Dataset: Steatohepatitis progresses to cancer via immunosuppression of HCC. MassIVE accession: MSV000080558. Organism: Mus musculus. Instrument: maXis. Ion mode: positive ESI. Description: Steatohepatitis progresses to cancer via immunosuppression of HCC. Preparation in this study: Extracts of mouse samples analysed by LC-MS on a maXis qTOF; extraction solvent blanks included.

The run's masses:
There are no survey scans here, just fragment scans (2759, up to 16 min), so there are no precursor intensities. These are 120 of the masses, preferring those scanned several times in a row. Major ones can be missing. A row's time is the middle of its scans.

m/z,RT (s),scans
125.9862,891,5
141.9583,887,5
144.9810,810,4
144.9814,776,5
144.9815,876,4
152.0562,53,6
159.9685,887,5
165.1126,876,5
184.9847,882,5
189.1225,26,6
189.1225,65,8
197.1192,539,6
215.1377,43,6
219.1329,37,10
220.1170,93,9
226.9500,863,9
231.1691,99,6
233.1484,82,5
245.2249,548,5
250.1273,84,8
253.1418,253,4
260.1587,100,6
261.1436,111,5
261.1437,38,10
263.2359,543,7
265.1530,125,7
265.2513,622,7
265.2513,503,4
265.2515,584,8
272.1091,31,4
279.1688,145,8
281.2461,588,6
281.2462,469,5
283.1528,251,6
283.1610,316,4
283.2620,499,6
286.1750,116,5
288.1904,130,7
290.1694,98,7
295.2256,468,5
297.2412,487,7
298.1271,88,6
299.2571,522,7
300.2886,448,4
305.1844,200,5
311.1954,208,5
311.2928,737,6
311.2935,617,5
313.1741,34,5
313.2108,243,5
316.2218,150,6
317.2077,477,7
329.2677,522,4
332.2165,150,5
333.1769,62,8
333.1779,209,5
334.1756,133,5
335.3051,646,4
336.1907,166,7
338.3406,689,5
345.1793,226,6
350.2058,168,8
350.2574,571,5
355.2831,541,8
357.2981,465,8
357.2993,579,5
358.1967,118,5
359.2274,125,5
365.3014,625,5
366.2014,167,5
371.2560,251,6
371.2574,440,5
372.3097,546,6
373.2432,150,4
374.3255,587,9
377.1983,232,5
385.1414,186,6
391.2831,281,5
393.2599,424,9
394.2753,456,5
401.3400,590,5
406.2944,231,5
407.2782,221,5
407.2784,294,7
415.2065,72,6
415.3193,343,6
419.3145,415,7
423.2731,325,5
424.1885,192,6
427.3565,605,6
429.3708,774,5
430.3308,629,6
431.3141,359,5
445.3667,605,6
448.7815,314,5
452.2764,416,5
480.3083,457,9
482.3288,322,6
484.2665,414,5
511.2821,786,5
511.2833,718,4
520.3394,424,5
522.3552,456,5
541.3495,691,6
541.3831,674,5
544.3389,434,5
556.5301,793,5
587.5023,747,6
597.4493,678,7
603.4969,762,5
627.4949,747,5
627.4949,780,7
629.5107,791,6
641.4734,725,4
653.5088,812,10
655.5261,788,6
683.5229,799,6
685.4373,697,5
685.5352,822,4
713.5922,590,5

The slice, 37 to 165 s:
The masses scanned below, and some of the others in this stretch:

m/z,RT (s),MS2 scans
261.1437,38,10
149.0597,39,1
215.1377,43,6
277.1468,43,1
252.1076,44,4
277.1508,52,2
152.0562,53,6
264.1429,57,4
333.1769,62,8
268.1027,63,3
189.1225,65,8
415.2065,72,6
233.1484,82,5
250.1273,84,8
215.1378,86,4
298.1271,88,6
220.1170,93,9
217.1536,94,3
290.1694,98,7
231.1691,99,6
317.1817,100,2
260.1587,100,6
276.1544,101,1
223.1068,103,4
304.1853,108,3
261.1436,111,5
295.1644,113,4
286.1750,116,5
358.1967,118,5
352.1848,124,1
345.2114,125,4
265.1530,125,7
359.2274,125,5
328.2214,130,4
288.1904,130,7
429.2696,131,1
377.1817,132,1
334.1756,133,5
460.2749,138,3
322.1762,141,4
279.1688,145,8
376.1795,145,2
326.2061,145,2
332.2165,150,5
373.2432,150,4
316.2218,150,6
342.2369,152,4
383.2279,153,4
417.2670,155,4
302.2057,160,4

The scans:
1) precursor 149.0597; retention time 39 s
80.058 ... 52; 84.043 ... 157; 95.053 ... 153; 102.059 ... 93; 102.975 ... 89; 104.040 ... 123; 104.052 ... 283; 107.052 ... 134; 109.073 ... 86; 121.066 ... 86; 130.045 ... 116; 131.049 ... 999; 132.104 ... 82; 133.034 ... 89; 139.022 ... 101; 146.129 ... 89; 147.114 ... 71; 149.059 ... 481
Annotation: Likely formula C9H8O2 ([M+H]+, ion C9H9O2+).

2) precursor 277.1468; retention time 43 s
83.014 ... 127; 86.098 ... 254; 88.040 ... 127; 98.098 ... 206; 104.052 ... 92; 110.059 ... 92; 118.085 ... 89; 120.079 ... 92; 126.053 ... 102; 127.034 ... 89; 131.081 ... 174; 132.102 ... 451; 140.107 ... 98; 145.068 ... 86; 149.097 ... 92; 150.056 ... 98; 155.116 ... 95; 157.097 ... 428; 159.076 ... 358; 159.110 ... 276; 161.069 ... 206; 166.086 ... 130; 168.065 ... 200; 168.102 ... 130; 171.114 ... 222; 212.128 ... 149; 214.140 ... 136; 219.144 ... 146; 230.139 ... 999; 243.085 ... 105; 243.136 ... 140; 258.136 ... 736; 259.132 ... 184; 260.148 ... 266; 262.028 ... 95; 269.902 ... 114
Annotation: By mass alone: 118.085 C5H12NO2+, 83.014 C4H3O2+.

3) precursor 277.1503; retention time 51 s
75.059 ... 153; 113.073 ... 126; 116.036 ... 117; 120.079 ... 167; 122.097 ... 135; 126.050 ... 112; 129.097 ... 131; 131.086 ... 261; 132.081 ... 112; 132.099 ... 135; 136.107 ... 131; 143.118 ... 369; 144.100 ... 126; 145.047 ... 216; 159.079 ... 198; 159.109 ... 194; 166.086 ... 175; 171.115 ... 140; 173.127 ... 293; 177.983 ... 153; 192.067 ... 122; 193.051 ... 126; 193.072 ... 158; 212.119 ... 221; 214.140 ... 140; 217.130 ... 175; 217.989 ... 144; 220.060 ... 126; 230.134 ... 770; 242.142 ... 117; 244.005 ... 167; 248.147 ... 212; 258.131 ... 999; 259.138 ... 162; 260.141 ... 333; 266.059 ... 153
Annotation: Mass differences fit C2H4O2 to 217.130. By mass alone: 143.118 C7H15N2O+, 132.081 C9H10N+, 122.097 C8H12N+.

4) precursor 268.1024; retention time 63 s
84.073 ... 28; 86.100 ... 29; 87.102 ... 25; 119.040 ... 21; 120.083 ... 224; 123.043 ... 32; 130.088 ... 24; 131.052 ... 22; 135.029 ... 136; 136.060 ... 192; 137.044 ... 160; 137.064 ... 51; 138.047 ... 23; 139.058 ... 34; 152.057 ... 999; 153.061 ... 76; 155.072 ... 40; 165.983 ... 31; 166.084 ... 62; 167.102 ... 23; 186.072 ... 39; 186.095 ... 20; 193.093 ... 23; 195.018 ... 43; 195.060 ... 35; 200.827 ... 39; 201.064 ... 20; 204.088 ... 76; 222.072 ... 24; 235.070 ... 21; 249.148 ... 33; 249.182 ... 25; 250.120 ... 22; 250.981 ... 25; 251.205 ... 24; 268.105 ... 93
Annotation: Composition C10H14N5O4+; not identified further.
Peak assignments:
135.029 = C5H3N4O+
152.057 = C5H6N5O+
204.088 = C9H10N5O+
268.105 = C10H14N5O4+ precursor
Chance of each structure for C10H13N5O4 [M+H]+:
2'-Deoxyguanosine, N=c1nc(O)c2ncn(C3CC(O)C(CO)O3)c2[nH]1 (0.10)
Nc1nc(=O)c2ncn(C3OC(CO)CC3O)c2[nH]1 (0.08)
Oxetanocin G, N=c1nc(O)c2ncn(C3OC(CO)C3CO)c2[nH]1 (0.08)
other (0.74)

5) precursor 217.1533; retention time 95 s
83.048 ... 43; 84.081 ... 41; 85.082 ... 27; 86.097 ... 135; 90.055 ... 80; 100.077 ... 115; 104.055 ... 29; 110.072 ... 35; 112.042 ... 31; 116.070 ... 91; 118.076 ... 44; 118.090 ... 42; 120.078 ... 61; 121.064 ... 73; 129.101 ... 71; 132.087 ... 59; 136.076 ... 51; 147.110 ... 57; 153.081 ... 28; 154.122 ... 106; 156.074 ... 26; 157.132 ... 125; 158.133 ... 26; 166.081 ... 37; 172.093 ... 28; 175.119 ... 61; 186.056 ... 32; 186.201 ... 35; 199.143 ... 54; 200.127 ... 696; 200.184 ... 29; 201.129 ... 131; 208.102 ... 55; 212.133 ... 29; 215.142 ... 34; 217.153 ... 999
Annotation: Likely formula C10H20N2O3 ([M+H]+, ion C10H21N2O3+).
Peak assignments:
83.048 = C5H7O+
84.081 = C5H10N+
86.097 = C5H12N+
90.055 = C3H8NO2+
100.077 = C5H10NO+
116.070 = C5H10NO2+
121.064 = C8H9O+
129.101 = C6H13N2O+
136.076 = C8H10NO+
154.122 = C9H16NO+
157.132 = C8H17N2O+
199.143 = C10H19N2O2+
200.127 = C10H18NO3+
217.153 = C10H21N2O3+ precursor
Chance of each structure for C10H20N2O3 [M+H]+:
2-(5-aminopentanoylamino)-3-methylbutanoic acid, CC(C)C(NC(=O)CCCCN)C(=O)O (0.16)
other (0.84)

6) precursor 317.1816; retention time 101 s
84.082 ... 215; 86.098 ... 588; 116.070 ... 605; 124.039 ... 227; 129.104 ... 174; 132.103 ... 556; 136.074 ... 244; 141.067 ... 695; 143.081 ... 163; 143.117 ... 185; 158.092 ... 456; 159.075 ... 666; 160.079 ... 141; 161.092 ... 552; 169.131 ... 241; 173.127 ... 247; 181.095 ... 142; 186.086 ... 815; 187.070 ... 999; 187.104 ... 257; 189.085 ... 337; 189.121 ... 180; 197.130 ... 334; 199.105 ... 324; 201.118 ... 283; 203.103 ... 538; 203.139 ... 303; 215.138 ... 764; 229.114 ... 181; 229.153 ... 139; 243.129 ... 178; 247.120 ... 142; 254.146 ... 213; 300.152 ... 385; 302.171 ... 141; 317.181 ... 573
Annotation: Likely formula C13H24N4O5 ([M+H]+, ion C13H25N4O5+).
Peak assignments:
84.082 = C5H10N+
116.070 = C5H10NO2+
124.039 = C6H6NO2+
132.103 = C6H14NO2+
136.074 = C8H10NO+
141.067 = C6H9N2O2+
143.081 = C6H11N2O2+
143.117 = C7H15N2O+
158.092 = C6H12N3O2+
159.075 = C6H11N2O3+
161.092 = C6H13N2O3+
173.127 = C8H17N2O2+
186.086 = C7H12N3O3+
187.070 = C7H11N2O4+
189.121 = C8H17N2O3+
197.130 = C10H17N2O2+
199.105 = C4H15N4O5+
203.103 = C8H15N2O4+
203.139 = C9H19N2O3+
215.138 = C10H19N2O3+
229.153 = C11H21N2O3+
247.120 = C12H15N4O2+
300.152 = C13H22N3O5+
317.181 = C13H25N4O5+ precursor

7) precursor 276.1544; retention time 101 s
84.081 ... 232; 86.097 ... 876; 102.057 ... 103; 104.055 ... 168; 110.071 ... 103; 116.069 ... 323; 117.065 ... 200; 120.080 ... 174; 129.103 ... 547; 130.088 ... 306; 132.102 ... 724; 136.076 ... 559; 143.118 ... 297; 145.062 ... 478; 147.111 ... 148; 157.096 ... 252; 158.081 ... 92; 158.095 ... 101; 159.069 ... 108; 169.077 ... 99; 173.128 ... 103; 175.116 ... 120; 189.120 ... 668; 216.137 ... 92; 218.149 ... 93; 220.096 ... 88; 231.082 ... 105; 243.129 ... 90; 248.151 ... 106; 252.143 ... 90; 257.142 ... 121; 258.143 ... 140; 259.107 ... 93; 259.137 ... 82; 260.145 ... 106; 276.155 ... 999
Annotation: Likely formula C11H21N3O5 ([M+H]+, ion C11H22N3O5+). Class: Carboxylic acids and derivatives.
Peak assignments:
84.081 = C5H10N+
86.097 = C5H12N+
110.071 = C5H8N3+
116.069 = C5H10NO2+
117.065 = C4H9N2O2+
120.080 = C8H10N+
129.103 = C6H13N2O+
132.102 = C6H14NO2+
136.076 = C8H10NO+
143.118 = C7H15N2O+
145.062 = C5H9N2O3+
147.111 = C6H15N2O2+
157.096 = C7H13N2O2+
158.081 = C7H12NO3+
173.128 = C8H17N2O2+
218.149 = C9H20N3O3+
258.143 = C11H20N3O4+
276.155 = C11H22N3O5+ precursor
Chance of each structure for C11H21N3O5 [M+H]+:
Ser-Gly-Ile, CCC(C)C(NC(=O)CNC(=O)C(N)CO)C(=O)O (0.11)
Ser-Gly-Leu, CC(C)CC(NC(=O)CNC(=O)C(N)CO)C(=O)O (0.08)
other (0.81)

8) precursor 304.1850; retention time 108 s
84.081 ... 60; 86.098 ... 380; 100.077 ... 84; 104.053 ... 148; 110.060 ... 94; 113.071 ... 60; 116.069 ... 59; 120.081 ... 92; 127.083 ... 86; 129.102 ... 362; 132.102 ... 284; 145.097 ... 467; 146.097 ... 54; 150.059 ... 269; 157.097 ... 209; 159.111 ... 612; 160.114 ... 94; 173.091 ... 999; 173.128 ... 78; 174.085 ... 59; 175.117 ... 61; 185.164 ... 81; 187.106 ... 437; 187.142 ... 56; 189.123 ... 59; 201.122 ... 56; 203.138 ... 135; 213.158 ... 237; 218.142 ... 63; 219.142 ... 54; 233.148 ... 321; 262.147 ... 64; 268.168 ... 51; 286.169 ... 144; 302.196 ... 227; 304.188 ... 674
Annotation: Likely formula C13H25N3O5 ([M+H]+, ion C13H26N3O5+).
Peak assignments:
84.081 = C5H10N+
86.098 = C5H12N+
100.077 = C5H10NO+
110.060 = C6H8NO+
113.071 = C5H9N2O+
120.081 = C8H10N+
129.102 = C6H13N2O+
132.102 = C6H14NO2+
145.097 = C6H13N2O2+
146.097 = C10H12N+
157.097 = C7H13N2O2+
173.091 = C7H13N2O3+
173.128 = C8H17N2O2+
174.085 = C6H12N3O3+
185.164 = C10H21N2O+
187.106 = C8H15N2O3+
187.142 = C9H19N2O2+
189.123 = C8H17N2O3+
201.122 = C9H17N2O3+
203.138 = C9H19N2O3+
213.158 = C11H21N2O2+
233.148 = C10H21N2O4+
304.188 = C13H26N3O5+ precursor

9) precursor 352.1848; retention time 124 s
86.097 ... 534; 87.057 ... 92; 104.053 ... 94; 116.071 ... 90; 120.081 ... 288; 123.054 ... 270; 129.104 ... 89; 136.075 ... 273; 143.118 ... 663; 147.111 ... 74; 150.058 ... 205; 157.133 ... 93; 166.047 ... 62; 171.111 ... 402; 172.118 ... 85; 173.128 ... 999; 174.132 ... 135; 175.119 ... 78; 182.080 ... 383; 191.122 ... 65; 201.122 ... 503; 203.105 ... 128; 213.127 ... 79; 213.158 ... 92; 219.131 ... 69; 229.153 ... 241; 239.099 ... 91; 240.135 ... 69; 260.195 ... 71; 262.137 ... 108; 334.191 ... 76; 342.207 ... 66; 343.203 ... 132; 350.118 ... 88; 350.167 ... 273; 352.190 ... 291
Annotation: Likely formula C17H25N3O5 ([M+H]+, ion C17H26N3O5+).
Peak assignments:
86.097 = C5H12N+
116.071 = C5H10NO2+
120.081 = C8H10N+
123.054 = C6H7N2O+
136.075 = C8H10NO+
143.118 = C7H15N2O+
147.111 = C6H15N2O2+
157.133 = C8H17N2O+
166.047 = C3H8N3O5+
173.128 = C8H17N2O2+
182.080 = C9H12NO3+
201.122 = C9H17N2O3+
213.127 = C15H17O+
213.158 = C11H21N2O2+
229.153 = C11H21N2O3+
262.137 = C10H20N3O5+
352.190 = C17H26N3O5+ precursor
Chance of each structure for C17H25N3O5 [M+H]+:
Gly-Leu-Tyr, CC(C)CC(NC(=O)CN)C(=O)NC(Cc1ccc(O)cc1)C(=O)O (0.08)
Leu-Gly-Tyr, CC(C)CC(N)C(=O)NCC(=O)NC(Cc1ccc(O)cc1)C(=O)O (0.03)
other (0.89)

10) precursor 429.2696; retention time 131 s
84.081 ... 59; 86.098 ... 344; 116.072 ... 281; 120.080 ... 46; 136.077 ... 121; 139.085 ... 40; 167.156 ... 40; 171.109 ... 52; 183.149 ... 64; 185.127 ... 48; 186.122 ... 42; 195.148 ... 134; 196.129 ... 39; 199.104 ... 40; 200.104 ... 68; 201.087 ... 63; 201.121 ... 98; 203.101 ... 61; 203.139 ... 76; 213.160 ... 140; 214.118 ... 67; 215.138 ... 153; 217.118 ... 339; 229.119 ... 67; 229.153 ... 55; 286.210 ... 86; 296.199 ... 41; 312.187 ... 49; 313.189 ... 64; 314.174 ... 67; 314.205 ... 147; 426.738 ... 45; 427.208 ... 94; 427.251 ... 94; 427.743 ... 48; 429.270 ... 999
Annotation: Likely formula C20H36N4O6 ([M+H]+, ion C20H37N4O6+).
Peak assignments:
84.081 = C5H10N+
86.098 = C5H12N+
116.072 = C5H10NO2+
120.080 = C8H10N+
139.085 = C7H11N2O+
183.149 = C10H19N2O+
185.127 = C9H17N2O2+
186.122 = C8H16N3O2+
195.148 = C11H19N2O+
196.129 = C6H18N3O4+
199.104 = C4H15N4O5+
201.087 = C8H13N2O4+
201.121 = C9H17N2O3+
203.101 = C8H15N2O4+
203.139 = C9H19N2O3+
213.160 = C11H21N2O2+
214.118 = C9H16N3O3+
215.138 = C10H19N2O3+
217.118 = C9H17N2O4+
229.119 = C10H17N2O4+
229.153 = C11H21N2O3+
286.210 = C14H28N3O3+
313.189 = C19H25N2O2+
314.174 = C19H24NO3+
314.205 = C15H28N3O4+
429.270 = C20H37N4O6+ precursor

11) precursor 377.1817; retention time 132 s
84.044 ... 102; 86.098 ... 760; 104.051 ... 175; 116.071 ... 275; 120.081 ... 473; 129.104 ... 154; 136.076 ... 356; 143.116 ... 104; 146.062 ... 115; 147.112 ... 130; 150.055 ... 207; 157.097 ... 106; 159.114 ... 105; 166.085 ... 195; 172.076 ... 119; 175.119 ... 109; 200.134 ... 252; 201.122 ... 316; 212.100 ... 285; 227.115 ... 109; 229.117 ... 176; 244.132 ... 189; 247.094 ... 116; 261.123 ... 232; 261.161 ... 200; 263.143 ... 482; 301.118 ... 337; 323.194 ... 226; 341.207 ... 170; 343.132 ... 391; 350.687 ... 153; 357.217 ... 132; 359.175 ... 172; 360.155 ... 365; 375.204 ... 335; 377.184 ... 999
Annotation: Best ion formula, uncertain: C18H25N4O5+. This spectrum alone may not be enough to confirm it.
Peak assignments:
84.044 = C4H6NO+
116.071 = C5H10NO2+
120.081 = C8H10N+
136.076 = C8H10NO+
147.112 = C6H15N2O2+
150.055 = C8H8NO2+
157.097 = C7H13N2O2+
159.114 = C7H15N2O2+
166.085 = C9H12NO2+
172.076 = C11H10NO+
175.119 = C6H15N4O2+
201.122 = C9H17N2O3+
229.117 = C10H17N2O4+
244.132 = C15H18NO2+
261.123 = C14H17N2O3+
261.161 = C15H21N2O2+
301.118 = C16H17N2O4+
360.155 = C18H22N3O5+
377.184 = C18H25N4O5+ precursor
Chance of each structure for C18H24N4O5 [M+H]+:
Asn-Pro-Phe, NC(=O)CC(N)C(=O)N1CCCC1C(=O)NC(Cc1ccccc1)C(=O)O (0.30)
other (0.70)

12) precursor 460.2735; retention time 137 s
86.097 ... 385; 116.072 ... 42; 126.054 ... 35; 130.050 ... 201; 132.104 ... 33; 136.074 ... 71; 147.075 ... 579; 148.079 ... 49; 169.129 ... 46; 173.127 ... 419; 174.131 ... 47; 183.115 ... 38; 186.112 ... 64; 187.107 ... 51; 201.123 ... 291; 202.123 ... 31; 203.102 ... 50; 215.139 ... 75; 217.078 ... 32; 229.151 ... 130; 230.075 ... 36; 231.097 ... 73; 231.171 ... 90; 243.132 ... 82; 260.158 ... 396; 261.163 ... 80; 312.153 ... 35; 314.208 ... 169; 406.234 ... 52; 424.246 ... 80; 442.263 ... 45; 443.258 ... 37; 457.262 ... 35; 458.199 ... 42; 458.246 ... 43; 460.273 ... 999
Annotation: Likely formula C20H37N5O7 ([M+H]+, ion C20H38N5O7+).
Peak assignments:
86.097 = C5H12N+
116.072 = C5H10NO2+
126.054 = C6H8NO2+
130.050 = C5H8NO3+
147.075 = C5H11N2O3+
173.127 = C8H17N2O2+
183.115 = C14H15+
186.112 = C9H16NO3+
187.107 = C8H15N2O3+
201.123 = C9H17N2O3+
202.123 = C13H16NO+
203.102 = C8H15N2O4+
215.139 = C10H19N2O3+
230.075 = C8H12N3O5+
231.097 = C9H15N2O5+
231.171 = C11H23N2O3+
243.132 = C11H19N2O4+
260.158 = C11H22N3O4+
314.208 = C15H28N3O4+
442.263 = C20H36N5O6+
460.273 = C20H38N5O7+ precursor

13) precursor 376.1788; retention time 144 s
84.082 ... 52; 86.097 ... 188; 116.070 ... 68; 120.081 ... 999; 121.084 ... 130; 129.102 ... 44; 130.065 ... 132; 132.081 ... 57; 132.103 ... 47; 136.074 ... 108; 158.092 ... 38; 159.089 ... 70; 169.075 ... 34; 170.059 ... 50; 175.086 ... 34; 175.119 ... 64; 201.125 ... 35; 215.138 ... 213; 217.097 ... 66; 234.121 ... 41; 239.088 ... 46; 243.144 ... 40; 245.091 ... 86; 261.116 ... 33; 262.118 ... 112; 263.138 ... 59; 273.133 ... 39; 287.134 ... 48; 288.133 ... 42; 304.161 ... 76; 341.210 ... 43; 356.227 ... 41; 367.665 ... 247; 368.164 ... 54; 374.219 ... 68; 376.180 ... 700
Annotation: By mass alone: 132.081 C9H10N+, 130.065 C9H8N+, 120.081 C8H10N+, 116.070 C5H10NO2+, 86.097 C5H12N+, 84.082 C5H10N+.

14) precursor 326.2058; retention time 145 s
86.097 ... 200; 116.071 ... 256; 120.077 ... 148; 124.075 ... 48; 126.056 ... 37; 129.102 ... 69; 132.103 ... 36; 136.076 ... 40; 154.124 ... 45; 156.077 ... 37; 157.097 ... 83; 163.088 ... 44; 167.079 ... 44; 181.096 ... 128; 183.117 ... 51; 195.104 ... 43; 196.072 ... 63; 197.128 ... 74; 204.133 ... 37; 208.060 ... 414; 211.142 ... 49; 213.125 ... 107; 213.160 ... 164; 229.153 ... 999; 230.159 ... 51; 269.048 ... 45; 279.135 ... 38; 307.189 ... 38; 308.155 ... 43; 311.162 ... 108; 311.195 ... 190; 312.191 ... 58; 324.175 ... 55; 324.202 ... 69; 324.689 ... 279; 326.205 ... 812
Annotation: Likely formula C16H27N3O4 ([M+H]+, ion C16H28N3O4+).
Peak assignments:
86.097 = C5H12N+
116.071 = C5H10NO2+
120.077 = C3H10N3O2+
124.075 = C7H10NO+
129.102 = C6H13N2O+
157.097 = C7H13N2O2+
181.096 = C9H13N2O2+
183.117 = C14H15+
196.072 = C8H10N3O3+
197.128 = C10H17N2O2+
211.142 = C11H19N2O2+
213.160 = C11H21N2O2+
229.153 = C11H21N2O3+
312.191 = C15H26N3O4+
326.205 = C16H28N3O4+ precursor
Chance of each structure for C16H27N3O4 [M+H]+:
Pro-Pro-Ile, CCC(C)C(NC(=O)C1CCCN1C(=O)C1CCCN1)C(=O)O (0.16)
Pro-Pro-Leu, CC(C)CC(NC(=O)C1CCCN1C(=O)C1CCCN1)C(=O)O (0.03)
other (0.81)

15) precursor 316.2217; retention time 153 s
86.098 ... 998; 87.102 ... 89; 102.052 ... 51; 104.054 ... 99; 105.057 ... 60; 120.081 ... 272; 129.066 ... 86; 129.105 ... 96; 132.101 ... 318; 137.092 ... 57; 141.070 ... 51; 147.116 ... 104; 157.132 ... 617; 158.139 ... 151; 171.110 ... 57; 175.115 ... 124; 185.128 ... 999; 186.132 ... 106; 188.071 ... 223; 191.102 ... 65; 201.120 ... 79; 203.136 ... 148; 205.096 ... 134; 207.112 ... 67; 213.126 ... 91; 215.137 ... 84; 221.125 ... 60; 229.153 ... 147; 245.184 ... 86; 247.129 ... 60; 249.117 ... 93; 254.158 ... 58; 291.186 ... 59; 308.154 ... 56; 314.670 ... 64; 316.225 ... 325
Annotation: Likely formula C15H29N3O4 ([M+H]+, ion C15H30N3O4+). A better scan would help confirm this.
Peak assignments:
120.081 = C8H10N+
129.066 = C5H9N2O2+
132.101 = C6H14NO2+
137.092 = C4H13N2O3+
141.070 = C11H9+
147.116 = C11H15+
157.132 = C8H17N2O+
185.128 = C9H17N2O2+
191.102 = C7H15N2O4+
215.137 = C10H19N2O3+
229.153 = C11H21N2O3+
245.184 = C12H25N2O3+
316.225 = C15H30N3O4+ precursor
Chance of each structure for C15H29N3O4 [M+H]+:
Leu-Ala-Leu, CC(C)CC(N)C(=O)NC(C)C(=O)NC(CC(C)C)C(=O)O (0.11)
Ala-Ile-Ile, CCC(C)C(NC(=O)C(NC(=O)C(C)N)C(C)CC)C(=O)O (0.05)
Ala-Leu-Leu, CC(C)CC(NC(=O)C(CC(C)C)NC(=O)C(C)N)C(=O)O (0.04)
Ala-Ile-Leu, CCC(C)C(NC(=O)C(C)N)C(=O)NC(CC(C)C)C(=O)O (0.03)
Ala-Leu-Ile, CCC(C)C(NC(=O)C(CC(C)C)NC(=O)C(C)N)C(=O)O (0.03)
other (0.74)

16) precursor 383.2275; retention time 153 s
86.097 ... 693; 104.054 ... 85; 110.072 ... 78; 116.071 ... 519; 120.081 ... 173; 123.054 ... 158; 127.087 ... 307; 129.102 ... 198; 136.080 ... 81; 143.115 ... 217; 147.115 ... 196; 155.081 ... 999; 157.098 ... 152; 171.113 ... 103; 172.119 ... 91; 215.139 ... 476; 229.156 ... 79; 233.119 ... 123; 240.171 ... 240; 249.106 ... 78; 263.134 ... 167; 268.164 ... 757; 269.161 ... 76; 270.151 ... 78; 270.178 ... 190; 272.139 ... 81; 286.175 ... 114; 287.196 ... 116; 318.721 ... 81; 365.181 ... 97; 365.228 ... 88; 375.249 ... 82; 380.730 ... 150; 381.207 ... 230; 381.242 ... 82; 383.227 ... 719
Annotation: Best ion formula, uncertain: C18H31N4O5+.
Peak assignments:
86.097 = C5H12N+
116.071 = C5H10NO2+
120.081 = C8H10N+
123.054 = C6H7N2O+
127.087 = C6H11N2O+
129.102 = C6H13N2O+
155.081 = C7H11N2O2+
157.098 = C7H13N2O2+
171.113 = C8H15N2O2+
215.139 = C10H19N2O3+
229.156 = C11H21N2O3+
240.171 = C12H22N3O2+
263.134 = C9H19N4O5+
268.164 = C13H22N3O3+
270.178 = C13H24N3O3+
272.139 = C15H18N3O2+
286.175 = C13H24N3O4+
287.196 = C14H27N2O4+
383.227 = C18H31N4O5+ precursor
Chance of each structure for C18H30N4O5 [M+H]+:
CCC(C)C(NC(=O)C1CCCN1C(=O)CN)C(=O)N1CCCC1C(=O)O (0.14)
CC(C)CC(NC(=O)CNC(=O)C1CCCN1)C(=O)N1CCCC1C(=O)O (in silico) (0.03)
CCC(C)C(NC(=O)CNC(=O)C1CCCN1)C(=O)N1CCCC1C(=O)O (in silico) (0.03)
other (0.80)

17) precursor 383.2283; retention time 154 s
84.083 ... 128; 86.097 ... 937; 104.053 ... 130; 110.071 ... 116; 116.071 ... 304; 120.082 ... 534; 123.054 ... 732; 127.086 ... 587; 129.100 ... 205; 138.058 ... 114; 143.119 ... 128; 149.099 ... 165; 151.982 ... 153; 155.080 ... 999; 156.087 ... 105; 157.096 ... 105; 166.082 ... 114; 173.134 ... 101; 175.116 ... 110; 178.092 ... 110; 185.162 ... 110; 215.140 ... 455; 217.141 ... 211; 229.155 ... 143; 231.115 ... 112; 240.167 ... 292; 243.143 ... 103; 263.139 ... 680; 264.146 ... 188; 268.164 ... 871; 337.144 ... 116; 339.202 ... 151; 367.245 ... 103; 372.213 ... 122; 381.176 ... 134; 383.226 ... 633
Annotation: Likely formula C18H30N4O5 ([M+H]+, ion C18H31N4O5+). A better scan would help confirm this.
Peak assignments:
86.097 = C5H12N+
110.071 = C5H8N3+
116.071 = C5H10NO2+
123.054 = C6H7N2O+
127.086 = C6H11N2O+
155.080 = C7H11N2O2+
157.096 = C7H13N2O2+
166.082 = C4H12N3O4+
229.155 = C11H21N2O3+
243.143 = C10H19N4O3+
263.139 = C14H19N2O3+
268.164 = C13H22N3O3+
339.202 = C16H27N4O4+
383.226 = C18H31N4O5+ precursor
Chance of each structure for C18H30N4O5 [M+H]+:
CCC(C)C(NC(=O)C1CCCN1C(=O)CN)C(=O)N1CCCC1C(=O)O (0.14)
CC(C)CC(NC(=O)C1CCCN1C(=O)CN)C(=O)N1CCCC1C(=O)O (in silico) (0.03)
other (0.83)

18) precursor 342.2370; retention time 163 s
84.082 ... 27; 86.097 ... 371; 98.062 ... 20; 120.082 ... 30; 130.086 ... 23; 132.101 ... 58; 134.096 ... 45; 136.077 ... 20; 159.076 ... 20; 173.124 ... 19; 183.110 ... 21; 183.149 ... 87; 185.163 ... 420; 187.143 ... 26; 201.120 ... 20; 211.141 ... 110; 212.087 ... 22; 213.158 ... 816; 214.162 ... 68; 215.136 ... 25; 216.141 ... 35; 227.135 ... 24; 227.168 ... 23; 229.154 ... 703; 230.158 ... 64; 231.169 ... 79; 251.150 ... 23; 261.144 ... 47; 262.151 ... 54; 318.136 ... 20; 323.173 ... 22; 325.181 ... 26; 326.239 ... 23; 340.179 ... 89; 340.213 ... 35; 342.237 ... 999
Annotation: [M+H]+ of C17H31N3O4; a weak lead is diprotin A, CCC(C)C(N)C(=O)N1CCCC1C(=O)NC(C(=O)O)C(C)CC or something close to it.
Peak assignments:
86.097 = C5H12N+
132.101 = C6H14NO2+
134.096 = C9H12N+
183.149 = C10H19N2O+
185.163 = C10H21N2O+
213.158 = C11H21N2O2+
229.154 = C11H21N2O3+
231.169 = C11H23N2O3+
342.237 = C17H32N3O4+ precursor
Chance of each structure for C17H31N3O4 [M+H]+:
diprotin A, CCC(C)C(N)C(=O)N1CCCC1C(=O)NC(C(=O)O)C(C)CC (0.15)
other (0.85)

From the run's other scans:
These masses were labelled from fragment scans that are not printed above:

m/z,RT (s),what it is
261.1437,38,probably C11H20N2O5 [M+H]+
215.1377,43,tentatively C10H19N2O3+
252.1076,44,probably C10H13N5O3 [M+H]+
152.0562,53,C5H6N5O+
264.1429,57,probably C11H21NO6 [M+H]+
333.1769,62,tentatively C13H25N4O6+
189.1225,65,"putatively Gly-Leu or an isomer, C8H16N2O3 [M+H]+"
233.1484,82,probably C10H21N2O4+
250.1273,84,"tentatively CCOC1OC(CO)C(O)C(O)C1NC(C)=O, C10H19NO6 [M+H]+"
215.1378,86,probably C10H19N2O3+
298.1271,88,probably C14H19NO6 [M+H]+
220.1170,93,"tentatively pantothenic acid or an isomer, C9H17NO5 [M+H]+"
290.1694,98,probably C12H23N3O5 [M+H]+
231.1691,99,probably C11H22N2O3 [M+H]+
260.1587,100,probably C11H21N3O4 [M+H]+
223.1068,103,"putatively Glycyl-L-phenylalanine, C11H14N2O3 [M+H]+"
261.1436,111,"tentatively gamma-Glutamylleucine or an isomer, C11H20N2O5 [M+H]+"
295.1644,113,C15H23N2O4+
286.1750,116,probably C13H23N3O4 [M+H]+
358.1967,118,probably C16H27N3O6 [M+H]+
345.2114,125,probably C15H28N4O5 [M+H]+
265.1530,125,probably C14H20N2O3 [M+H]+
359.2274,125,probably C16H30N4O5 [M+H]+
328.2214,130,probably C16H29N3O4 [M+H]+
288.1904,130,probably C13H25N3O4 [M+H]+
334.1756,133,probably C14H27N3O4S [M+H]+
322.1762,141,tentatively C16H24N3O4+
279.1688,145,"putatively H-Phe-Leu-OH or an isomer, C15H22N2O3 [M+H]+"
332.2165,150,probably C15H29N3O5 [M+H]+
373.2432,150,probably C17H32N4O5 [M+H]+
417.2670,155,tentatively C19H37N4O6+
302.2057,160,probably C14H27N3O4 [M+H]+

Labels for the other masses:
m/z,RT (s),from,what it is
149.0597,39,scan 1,probably C9H8O2 [M+H]+
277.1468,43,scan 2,not assigned
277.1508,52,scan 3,not assigned
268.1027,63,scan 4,C10H14N5O4+
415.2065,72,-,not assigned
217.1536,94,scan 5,probably C10H20N2O3 [M+H]+
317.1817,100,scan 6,probably C13H24N4O5 [M+H]+
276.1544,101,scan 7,probably C11H21N3O5 [M+H]+
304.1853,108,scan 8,probably C13H25N3O5 [M+H]+
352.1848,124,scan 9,probably C17H25N3O5 [M+H]+
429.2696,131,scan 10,probably C20H36N4O6 [M+H]+
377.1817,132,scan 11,tentatively C18H25N4O5+
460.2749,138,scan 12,probably C20H37N5O7 [M+H]+
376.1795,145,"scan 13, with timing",probably [M+2Na-H]+ of the molecule that gives 332.2165 (C15H29N3O5)
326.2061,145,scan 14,probably C16H27N3O4 [M+H]+
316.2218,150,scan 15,probably C15H29N3O4 [M+H]+
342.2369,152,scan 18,"tentatively diprotin A or an isomer, C17H31N3O4 [M+H]+"
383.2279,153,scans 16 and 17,probably C18H30N4O5 [M+H]+

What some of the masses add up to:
- At 150 s, 2 masses probably come from one molecule, C15H29N3O5: 332.2165 [M+H]+ and 376.1795 [M+2Na-H]+.